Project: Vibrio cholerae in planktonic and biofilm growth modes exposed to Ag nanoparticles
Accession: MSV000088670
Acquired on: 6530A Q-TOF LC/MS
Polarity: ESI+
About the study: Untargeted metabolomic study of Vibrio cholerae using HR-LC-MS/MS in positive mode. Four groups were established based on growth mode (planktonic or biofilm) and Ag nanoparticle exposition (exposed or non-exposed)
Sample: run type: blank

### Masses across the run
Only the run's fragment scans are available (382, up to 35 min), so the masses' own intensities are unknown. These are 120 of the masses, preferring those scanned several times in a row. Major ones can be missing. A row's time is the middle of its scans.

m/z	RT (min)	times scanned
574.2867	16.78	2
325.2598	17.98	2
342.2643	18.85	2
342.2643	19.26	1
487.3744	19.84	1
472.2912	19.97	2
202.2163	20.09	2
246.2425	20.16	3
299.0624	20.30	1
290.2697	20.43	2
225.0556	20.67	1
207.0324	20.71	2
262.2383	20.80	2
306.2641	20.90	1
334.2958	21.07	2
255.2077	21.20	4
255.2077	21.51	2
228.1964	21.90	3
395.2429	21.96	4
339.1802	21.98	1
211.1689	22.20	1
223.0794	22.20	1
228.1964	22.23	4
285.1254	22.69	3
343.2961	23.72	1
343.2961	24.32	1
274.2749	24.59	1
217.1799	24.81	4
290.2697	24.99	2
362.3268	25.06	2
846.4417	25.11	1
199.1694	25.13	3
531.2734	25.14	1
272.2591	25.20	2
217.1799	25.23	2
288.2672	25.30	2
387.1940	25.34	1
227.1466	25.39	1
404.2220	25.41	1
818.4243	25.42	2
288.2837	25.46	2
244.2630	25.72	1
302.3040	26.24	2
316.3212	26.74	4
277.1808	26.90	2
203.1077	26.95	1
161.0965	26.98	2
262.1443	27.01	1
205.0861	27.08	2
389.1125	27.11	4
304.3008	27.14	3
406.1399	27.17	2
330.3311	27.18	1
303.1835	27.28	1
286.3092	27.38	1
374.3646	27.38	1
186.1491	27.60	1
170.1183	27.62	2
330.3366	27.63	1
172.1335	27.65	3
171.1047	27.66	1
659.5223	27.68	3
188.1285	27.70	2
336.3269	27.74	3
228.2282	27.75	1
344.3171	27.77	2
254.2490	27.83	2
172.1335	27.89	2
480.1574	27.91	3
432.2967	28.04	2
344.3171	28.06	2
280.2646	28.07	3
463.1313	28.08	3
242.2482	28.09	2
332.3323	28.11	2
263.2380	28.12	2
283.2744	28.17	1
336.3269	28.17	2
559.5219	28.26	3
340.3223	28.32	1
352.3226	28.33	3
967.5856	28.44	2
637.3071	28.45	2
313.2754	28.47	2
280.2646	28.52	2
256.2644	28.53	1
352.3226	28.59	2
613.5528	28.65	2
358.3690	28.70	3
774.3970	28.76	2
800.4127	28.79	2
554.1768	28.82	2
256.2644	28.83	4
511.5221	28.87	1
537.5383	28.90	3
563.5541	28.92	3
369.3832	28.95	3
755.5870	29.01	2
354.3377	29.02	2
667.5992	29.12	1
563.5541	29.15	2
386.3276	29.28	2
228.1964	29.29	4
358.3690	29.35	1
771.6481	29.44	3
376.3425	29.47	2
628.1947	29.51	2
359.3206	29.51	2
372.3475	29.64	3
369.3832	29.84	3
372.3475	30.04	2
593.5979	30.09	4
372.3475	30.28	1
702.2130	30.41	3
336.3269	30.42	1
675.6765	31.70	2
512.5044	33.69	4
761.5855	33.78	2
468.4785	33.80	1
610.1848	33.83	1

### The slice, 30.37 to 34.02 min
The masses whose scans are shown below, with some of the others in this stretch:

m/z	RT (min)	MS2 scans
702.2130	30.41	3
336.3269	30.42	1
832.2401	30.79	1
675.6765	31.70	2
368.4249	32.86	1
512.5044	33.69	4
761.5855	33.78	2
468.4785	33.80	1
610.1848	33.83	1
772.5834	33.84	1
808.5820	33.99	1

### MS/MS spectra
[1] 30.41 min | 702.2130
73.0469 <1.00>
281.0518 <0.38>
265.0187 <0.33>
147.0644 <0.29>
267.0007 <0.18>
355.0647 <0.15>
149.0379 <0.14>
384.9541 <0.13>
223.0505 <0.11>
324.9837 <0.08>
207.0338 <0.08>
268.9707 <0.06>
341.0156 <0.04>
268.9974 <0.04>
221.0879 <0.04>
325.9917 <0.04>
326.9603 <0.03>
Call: Reads as siloxane background ion. Estimated probability 0.95.

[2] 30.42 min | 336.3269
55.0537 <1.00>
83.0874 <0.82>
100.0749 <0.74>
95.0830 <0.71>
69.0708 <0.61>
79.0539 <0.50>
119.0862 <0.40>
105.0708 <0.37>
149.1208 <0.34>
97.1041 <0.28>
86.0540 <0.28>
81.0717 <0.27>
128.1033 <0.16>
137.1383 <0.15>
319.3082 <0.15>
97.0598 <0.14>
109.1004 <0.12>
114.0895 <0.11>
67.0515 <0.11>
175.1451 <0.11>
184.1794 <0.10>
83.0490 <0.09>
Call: Ion formula probably C22H42NO+. Estimated probability 0.88.
Fragment ions: 119.0862 = C9H11+ | 109.1004 = C8H13+ | 105.0708 = C8H9+ | 100.0749 = C5H10NO+ | 83.0490 = C5H7O+ | 79.0539 = C6H7+ | 69.0708 = C5H9+ | 55.0537 = C4H7+

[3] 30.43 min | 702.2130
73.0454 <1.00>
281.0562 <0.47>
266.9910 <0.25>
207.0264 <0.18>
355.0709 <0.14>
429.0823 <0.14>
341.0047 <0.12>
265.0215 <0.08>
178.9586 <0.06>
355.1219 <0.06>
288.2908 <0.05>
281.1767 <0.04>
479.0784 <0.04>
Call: Reads as siloxane background ion. This scan alone may not settle the call. Estimated probability 0.93.

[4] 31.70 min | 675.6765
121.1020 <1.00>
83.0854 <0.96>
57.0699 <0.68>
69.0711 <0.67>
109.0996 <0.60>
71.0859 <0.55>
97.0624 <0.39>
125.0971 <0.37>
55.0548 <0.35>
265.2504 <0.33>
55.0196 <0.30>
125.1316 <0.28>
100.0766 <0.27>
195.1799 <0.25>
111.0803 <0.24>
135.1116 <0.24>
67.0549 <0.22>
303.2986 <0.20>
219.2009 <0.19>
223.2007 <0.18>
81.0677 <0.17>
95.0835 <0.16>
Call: The ion is C44H87N2O2+. This scan alone may not settle the call. Estimated probability 0.98.
Fragment ions: 303.2986 = C17H39N2O2+ | 265.2504 = C18H33O+ | 135.1116 = C5H15N2O2+ | 125.1316 = C9H17+ | 121.1020 = C9H13+ | 111.0803 = C7H11O+ | 100.0766 = C5H10NO+ | 83.0854 = C6H11+ | 71.0859 = C5H11+ | 67.0549 = C5H7+ | 57.0699 = C4H9+ | 55.0548 = C4H7+

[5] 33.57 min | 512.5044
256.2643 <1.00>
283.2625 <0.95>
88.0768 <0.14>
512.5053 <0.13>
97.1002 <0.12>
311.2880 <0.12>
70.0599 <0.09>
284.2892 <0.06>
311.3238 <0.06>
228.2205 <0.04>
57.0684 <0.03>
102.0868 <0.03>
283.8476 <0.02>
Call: Candidate ion formulas, none certain: C32H66NO3+ 0.84. If C32H66NO3+: assigned ions: 283.2625 C18H35O2+, 256.2643 C16H34NO+, 97.1002 C7H13+. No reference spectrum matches.

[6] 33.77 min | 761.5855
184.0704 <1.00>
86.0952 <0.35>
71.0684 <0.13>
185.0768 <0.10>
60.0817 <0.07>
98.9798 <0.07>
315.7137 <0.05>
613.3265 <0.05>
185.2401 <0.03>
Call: Ion formula probably C42H83NO8P+. The selected precursor is its M+1 isotope peak.

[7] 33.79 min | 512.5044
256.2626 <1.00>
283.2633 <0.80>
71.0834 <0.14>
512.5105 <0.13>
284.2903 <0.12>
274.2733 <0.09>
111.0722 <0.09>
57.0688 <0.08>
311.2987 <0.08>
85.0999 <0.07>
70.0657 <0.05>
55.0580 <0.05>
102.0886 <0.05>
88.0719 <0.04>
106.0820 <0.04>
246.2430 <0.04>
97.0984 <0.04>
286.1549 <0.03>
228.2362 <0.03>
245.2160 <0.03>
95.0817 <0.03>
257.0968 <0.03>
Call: The ion is C32H66NO3+. Estimated probability 0.99.
Fragment ions: 283.2633 = C18H35O2+ | 274.2733 = C16H36NO2+ | 256.2626 = C16H34NO+ | 85.0999 = C6H13+ | 70.0657 = C4H8N+ | 57.0688 = C4H9+

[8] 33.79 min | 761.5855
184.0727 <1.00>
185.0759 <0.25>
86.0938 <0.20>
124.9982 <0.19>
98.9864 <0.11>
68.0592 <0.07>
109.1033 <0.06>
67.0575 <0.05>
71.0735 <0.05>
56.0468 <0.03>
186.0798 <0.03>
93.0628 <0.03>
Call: Likely the lipid PC 34:1 (C42H82NO8P, [M+H]+). The selected precursor is its M+1 isotope peak. Estimated probability 0.83.

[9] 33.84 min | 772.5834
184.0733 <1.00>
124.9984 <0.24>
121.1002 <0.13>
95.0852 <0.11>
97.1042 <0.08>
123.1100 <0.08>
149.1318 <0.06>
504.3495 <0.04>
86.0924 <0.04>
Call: The ion is C43H83NO8P+. Estimated probability 1.00.
Fragment ions: 184.0733 = C5H15NO4P+ | 149.1318 = C11H17+ | 124.9984 = C2H6O4P+ | 121.1002 = C9H13+ | 95.0852 = C7H11+

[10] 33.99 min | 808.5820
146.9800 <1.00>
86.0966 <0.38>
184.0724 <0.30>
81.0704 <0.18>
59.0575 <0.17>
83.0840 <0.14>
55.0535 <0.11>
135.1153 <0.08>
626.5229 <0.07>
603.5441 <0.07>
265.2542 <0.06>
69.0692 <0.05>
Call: Ion formula probably C44H84NNaO8P+.

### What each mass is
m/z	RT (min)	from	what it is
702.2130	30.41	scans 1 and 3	probably a siloxane background ion
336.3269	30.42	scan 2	tentatively C22H42NO+
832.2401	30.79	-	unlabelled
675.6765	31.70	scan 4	probably C44H87N2O2+
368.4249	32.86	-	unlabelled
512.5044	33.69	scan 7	C32H66NO3+
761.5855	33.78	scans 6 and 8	perhaps an isotope peak of C42H83NO8P+
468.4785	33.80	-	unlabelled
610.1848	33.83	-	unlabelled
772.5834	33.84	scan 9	C43H83NO8P+
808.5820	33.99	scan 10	tentatively C44H84NNaO8P+